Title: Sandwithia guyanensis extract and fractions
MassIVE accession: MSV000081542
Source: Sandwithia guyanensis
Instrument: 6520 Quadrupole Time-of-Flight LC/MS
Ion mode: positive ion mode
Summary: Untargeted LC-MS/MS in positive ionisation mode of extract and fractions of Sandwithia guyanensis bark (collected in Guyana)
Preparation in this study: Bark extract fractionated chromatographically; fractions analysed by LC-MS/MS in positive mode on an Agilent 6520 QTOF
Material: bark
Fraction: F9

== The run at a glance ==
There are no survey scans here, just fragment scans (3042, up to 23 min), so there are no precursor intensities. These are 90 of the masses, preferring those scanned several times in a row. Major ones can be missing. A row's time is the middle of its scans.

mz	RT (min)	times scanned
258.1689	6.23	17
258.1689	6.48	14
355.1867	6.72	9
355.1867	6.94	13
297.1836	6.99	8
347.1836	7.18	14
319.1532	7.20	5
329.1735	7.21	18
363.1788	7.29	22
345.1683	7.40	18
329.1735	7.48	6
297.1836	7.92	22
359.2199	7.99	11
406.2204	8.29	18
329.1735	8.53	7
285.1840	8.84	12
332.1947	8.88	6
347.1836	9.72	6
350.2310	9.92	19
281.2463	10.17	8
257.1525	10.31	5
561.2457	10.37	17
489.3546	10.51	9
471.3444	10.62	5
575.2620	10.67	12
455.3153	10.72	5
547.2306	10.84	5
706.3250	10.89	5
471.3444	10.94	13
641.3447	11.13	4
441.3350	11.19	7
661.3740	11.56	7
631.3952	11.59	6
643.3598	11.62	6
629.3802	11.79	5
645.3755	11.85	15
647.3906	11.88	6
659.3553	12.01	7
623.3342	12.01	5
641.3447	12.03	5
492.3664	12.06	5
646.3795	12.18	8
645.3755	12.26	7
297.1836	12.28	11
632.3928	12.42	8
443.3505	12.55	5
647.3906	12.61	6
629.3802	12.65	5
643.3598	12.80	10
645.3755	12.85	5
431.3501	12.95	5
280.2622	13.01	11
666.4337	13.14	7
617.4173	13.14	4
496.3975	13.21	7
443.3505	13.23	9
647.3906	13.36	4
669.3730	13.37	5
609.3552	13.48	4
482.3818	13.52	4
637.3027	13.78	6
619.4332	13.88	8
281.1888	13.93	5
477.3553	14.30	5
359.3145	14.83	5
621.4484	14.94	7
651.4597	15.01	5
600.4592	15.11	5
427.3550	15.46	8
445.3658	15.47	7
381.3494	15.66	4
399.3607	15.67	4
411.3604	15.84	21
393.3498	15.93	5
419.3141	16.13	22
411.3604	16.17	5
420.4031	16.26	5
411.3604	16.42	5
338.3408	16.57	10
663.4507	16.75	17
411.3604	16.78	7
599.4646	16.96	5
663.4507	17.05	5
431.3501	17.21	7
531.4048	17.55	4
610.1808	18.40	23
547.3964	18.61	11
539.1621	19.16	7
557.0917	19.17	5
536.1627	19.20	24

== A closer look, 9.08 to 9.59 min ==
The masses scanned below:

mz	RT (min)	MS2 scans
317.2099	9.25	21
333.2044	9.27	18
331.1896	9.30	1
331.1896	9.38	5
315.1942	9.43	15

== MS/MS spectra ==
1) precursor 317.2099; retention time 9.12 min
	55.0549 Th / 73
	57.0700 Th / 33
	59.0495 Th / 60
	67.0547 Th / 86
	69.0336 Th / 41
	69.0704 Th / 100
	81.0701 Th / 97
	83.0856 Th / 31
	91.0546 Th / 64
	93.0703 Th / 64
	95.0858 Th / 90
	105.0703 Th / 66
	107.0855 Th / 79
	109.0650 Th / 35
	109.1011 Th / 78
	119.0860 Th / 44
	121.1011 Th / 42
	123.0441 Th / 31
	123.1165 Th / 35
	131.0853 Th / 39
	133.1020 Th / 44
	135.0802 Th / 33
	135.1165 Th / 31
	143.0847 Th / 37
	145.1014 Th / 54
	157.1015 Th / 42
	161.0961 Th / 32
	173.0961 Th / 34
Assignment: C20H29O3+; most likely C20H28O3 as [M+H]+. No structure assigned. Confidence 0.99.
Structure candidates for C20H28O3 [M+H]+, most likely first: hydroxyretinoate, CC(C=CC1=C(C)C(O)CCC1(C)C)=CC=CC(C)=CC(=O)O, p=0.39; CC(C)c1ccc2c(c1)C(O)CC1C(C)(C(=O)O)CCCC21C, p=0.09; CC1=CC(=O)C2C(C)(C)CCCC2(C)C1CCC1=CCOC1=O, p=0.06; C=C1CC(O)C2C(C)(C)CCCC2(C)C1C=CC1=COCC1=O, p=0.03; not listed, p=0.43

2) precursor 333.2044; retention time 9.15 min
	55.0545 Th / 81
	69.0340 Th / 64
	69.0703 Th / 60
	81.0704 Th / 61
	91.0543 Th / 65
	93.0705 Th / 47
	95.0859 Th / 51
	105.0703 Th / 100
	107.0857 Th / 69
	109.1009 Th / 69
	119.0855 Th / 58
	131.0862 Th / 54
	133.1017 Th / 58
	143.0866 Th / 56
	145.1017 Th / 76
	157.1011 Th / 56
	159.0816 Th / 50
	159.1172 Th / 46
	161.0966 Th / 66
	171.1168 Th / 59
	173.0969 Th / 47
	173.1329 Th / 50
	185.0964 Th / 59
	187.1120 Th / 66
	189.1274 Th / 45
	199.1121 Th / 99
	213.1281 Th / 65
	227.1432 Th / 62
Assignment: Ion formula C20H29O4+; adduct and structure open. Confidence 0.99.

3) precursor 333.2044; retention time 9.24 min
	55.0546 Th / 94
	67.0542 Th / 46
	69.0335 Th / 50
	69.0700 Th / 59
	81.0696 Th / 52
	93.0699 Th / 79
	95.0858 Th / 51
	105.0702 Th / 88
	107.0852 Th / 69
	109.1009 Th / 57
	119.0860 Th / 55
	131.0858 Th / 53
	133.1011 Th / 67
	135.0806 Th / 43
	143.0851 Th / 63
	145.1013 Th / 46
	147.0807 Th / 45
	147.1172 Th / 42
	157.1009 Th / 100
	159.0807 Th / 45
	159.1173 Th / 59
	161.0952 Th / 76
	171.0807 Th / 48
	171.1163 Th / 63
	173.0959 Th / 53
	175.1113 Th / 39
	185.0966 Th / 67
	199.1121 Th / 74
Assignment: Level 3: related to the [M+H]+ ion of 9-hydroxy-1,4a-dimethyl-7-propan-2-yl-2,3,4,9,10,10a-hexahydrophenanthrene-1-carboxylic acid, CC(C)c1ccc2c(c1)C(O)CC1C(C)(C(=O)O)CCCC21C, with +O (+15.9949 Da). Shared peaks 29, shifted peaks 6. Likely C20H28O4, observed as [M+H]+. The link is tentative.

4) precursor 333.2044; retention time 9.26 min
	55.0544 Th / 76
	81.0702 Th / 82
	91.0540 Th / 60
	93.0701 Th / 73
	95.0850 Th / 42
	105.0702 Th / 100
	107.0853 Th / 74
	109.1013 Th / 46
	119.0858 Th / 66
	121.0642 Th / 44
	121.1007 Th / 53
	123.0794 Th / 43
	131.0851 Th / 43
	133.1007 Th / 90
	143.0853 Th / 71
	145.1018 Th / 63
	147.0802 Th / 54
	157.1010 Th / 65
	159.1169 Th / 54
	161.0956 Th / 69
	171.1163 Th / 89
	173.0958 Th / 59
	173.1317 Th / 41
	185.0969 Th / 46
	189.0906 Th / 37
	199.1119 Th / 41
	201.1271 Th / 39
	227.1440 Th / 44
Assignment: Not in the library, but it fragments like a known compound (CC1=CC(=O)C(=O)C(C)CC(CO)C(C)CC2C=C(C)C2CC1) offset by +13.9793 = +O -H2. (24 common, 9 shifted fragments) That gives C20H28O4 ([M+H]+). Treat the relationship as a lead only.

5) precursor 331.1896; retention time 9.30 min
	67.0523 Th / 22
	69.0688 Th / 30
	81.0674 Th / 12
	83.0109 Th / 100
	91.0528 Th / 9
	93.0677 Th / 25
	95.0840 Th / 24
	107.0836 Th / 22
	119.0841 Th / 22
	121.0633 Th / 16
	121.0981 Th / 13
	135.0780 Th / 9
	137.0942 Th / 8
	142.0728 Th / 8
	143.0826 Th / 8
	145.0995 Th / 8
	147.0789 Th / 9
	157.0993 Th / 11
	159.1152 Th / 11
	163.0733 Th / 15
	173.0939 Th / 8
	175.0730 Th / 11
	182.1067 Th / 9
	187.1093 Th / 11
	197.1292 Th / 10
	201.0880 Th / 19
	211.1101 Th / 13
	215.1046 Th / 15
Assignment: Best ion formula, uncertain: C20H27O4+. This ion alone may not settle the call. Some main peaks are unassigned, so the spectrum may be mixed.

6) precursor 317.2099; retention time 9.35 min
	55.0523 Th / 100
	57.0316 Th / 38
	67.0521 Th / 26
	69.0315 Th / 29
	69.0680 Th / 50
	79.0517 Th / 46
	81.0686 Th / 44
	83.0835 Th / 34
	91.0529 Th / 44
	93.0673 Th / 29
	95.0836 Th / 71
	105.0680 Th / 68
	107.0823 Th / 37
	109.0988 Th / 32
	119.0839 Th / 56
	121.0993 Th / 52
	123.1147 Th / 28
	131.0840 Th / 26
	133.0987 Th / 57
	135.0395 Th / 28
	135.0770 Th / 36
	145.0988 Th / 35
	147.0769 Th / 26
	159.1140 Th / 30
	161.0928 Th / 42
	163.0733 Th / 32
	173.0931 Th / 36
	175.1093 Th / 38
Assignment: Ion formula C20H29O3+; adduct and structure open. Some main peaks are unassigned, so the spectrum may be mixed.

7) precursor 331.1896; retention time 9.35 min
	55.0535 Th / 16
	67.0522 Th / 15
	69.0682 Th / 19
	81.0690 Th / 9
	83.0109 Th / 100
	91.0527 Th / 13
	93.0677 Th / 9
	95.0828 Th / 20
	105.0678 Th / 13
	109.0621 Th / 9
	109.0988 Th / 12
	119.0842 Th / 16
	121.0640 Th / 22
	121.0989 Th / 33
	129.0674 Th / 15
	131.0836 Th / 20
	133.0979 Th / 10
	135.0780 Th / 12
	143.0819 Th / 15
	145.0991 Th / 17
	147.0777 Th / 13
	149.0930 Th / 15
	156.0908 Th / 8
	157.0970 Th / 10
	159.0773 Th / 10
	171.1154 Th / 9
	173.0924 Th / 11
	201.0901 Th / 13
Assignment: Best ion formula, uncertain: C20H27O4+. This ion alone may not settle the call. Some main peaks are unassigned, so the spectrum may be mixed.

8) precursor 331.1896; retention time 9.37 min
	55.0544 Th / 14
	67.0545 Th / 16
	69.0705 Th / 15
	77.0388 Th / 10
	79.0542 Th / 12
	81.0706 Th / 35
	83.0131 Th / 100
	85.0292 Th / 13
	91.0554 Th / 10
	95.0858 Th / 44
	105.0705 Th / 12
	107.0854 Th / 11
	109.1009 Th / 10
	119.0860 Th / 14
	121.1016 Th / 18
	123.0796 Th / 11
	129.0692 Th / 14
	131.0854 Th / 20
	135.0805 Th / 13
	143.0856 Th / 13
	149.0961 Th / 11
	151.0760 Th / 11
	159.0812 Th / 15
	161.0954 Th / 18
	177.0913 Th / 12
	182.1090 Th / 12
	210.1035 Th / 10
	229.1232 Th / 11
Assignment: C20H27O4+; most likely C20H26O4 as [M+H]+. No structure assigned. Confidence 0.74.

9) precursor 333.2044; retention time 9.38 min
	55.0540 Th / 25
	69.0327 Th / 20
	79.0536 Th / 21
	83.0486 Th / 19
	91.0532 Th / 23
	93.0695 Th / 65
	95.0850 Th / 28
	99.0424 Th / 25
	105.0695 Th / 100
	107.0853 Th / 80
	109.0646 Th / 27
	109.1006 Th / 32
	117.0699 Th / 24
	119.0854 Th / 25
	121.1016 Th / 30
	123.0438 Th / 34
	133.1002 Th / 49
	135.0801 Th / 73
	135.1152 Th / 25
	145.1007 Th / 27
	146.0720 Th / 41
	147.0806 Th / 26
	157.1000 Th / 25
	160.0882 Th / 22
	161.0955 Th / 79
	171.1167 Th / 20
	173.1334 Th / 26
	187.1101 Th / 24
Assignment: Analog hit: 7-ethenyl-1,4a,7-trimethyl-6-oxo-2,3,4,8,8a,9,10,10a-octahydrophenanthrene-1-carboxylic acid | C=CC1(C)CC2CCC3C(C)(C(=O)O)CCCC3(C)C2=CC1=O | [M+H]+ | delta +15.9949 | +O. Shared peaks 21, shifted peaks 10. Formula C20H28O4, [M+H]+. The formula is firmer than the structure.

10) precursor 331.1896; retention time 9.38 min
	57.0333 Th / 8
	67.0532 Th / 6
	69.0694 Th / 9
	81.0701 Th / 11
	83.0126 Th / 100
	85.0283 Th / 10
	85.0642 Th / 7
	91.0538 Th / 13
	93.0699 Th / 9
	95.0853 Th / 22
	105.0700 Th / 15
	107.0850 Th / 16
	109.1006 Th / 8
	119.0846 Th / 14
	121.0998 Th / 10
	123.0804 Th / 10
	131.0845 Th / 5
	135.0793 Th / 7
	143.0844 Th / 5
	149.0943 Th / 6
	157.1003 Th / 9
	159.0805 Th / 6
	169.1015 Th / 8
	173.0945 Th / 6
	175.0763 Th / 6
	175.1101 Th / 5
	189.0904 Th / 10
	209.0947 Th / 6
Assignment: C20H27O4+; most likely C20H26O4 as [M+H]+. No structure assigned. Confidence 0.74.

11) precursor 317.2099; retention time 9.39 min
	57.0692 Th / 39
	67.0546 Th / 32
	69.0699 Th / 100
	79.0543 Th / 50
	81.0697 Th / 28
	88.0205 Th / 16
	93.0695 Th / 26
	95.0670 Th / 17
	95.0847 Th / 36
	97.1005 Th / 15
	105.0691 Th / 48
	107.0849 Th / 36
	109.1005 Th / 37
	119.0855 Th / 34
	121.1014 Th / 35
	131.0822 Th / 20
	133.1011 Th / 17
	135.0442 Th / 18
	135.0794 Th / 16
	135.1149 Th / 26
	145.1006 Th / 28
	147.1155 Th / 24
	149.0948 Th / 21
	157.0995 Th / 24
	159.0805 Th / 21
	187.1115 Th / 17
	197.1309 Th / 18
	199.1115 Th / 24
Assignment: C20H29O3+; most likely C20H28O3 as [M+H]+. No structure assigned. Confidence 1.00.
Structure candidates for C20H28O3 [M+H]+, most likely first: hydroxyretinoate, CC(C=CC1=C(C)C(O)CCC1(C)C)=CC=CC(C)=CC(=O)O, p=0.28; not listed, p=0.72

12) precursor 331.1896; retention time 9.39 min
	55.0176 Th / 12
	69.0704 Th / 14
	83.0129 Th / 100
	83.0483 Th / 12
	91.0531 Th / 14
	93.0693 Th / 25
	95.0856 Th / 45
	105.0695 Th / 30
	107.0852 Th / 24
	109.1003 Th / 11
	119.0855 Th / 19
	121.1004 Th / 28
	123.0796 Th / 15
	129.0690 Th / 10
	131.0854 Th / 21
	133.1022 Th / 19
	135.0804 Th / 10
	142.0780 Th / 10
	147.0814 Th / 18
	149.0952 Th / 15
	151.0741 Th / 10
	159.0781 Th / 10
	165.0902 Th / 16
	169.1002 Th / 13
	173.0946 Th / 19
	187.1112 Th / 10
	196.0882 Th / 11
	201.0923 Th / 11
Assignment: C20H27O4+; most likely C20H26O4 as [M+H]+. No structure assigned. Confidence 0.74.

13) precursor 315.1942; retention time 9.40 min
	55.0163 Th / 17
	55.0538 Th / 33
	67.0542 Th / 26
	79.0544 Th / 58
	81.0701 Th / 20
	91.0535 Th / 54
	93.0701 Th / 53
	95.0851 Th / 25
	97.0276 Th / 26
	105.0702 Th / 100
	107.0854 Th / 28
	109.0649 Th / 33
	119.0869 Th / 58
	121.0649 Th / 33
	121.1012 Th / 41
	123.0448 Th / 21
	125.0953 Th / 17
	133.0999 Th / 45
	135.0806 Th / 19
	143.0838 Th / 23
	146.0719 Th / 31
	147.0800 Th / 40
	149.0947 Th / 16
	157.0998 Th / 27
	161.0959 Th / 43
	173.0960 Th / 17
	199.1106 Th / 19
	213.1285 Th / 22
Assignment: C20H27O3+; most likely C20H26O3 as [M+H]+. No structure assigned. Confidence 0.71.

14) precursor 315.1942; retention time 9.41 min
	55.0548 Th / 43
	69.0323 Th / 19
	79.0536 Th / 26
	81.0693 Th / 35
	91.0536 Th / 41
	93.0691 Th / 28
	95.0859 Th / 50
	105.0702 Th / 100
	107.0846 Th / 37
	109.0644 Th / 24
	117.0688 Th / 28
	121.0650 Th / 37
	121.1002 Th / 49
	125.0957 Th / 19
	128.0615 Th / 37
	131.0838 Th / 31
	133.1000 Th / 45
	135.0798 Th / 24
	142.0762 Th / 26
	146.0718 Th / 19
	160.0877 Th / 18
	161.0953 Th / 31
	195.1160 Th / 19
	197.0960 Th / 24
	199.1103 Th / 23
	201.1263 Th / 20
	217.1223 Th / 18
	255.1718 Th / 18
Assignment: Ion formula C20H27O3+; adduct and structure open. Confidence 1.00.

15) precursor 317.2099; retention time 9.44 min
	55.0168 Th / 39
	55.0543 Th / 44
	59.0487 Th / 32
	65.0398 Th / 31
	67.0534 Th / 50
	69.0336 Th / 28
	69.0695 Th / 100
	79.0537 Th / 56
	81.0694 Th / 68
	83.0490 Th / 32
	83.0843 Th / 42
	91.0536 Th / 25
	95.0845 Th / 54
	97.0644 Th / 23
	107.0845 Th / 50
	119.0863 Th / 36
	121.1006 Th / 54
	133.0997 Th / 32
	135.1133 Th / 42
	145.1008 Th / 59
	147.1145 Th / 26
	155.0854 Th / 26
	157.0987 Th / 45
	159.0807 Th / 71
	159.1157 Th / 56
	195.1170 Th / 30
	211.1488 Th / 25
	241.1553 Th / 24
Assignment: Ion formula C20H29O3+; adduct and structure open. Confidence 1.00.
Structure candidates for C20H28O3 [M+H]+, most likely first: hydroxyretinoate, CC(C=CC1=C(C)C(O)CCC1(C)C)=CC=CC(C)=CC(=O)O, p=0.23; not listed, p=0.77

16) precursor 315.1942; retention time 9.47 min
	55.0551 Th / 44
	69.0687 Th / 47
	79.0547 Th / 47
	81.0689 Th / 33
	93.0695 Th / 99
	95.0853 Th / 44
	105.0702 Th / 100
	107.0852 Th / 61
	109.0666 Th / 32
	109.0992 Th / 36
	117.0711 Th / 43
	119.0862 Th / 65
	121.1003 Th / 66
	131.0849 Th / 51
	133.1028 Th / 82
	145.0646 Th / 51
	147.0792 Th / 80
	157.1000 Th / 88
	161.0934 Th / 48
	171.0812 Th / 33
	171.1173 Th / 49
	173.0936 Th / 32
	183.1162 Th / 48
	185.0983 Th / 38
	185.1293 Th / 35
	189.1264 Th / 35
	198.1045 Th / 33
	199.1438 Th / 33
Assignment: Ion formula C20H27O3+; adduct and structure open. Confidence 1.00.

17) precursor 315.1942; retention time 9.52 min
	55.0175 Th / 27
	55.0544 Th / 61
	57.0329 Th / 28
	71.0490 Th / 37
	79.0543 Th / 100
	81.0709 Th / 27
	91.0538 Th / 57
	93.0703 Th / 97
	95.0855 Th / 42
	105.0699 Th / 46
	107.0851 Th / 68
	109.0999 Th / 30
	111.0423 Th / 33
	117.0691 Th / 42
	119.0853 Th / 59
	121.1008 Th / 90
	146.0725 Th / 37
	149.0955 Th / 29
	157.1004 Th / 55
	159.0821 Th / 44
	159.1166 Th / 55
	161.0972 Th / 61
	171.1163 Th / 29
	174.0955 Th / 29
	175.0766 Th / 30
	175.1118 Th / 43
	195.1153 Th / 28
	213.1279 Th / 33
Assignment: C20H27O3+; most likely C20H26O3 as [M+H]+. No structure assigned. Confidence 0.84.
Structure candidates for C20H26O3 [M+H]+, most likely first: 4-Oxoretinoic acid, CC(C=CC1=C(C)C(=O)CCC1(C)C)=CC=CC(C)=CC(=O)O, p=0.16; CC12CCC3C(CCC4C5=C(CCC43C)C(=O)OC5)(CC1=O)C2, p=0.06; Momilactone A, C=CC1(C)CCC2C(=CC3OC(=O)C4(C)C(=O)CCC2(C)C34)C1, p=0.03; not listed, p=0.75

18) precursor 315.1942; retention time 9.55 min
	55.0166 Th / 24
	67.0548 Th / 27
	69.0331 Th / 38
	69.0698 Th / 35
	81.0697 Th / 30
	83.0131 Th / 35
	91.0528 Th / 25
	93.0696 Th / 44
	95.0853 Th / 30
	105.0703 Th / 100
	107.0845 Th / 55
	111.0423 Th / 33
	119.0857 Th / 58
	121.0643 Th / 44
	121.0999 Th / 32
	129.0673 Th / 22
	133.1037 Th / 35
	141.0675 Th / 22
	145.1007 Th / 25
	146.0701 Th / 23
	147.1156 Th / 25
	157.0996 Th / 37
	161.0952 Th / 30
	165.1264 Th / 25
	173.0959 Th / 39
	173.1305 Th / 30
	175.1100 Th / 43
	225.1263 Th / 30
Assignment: Ion formula C20H27O3+; adduct and structure open. Confidence 1.00.

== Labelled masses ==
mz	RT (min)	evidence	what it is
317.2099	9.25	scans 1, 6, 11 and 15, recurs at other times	probably C20H28O3 [M+H]+ (perhaps background, or a peak's tail)
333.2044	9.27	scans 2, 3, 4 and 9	probably C20H28O4 [M+H]+
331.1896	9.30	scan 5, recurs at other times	tentatively C20H27O4+ (the spectrum may be mixed) (perhaps background, or a peak's tail)
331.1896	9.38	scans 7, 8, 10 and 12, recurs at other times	probably C20H26O4 [M+H]+ (perhaps background, or a peak's tail)
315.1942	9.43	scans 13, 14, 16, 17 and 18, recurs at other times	probably C20H26O3 [M+H]+ (perhaps background, or a peak's tail)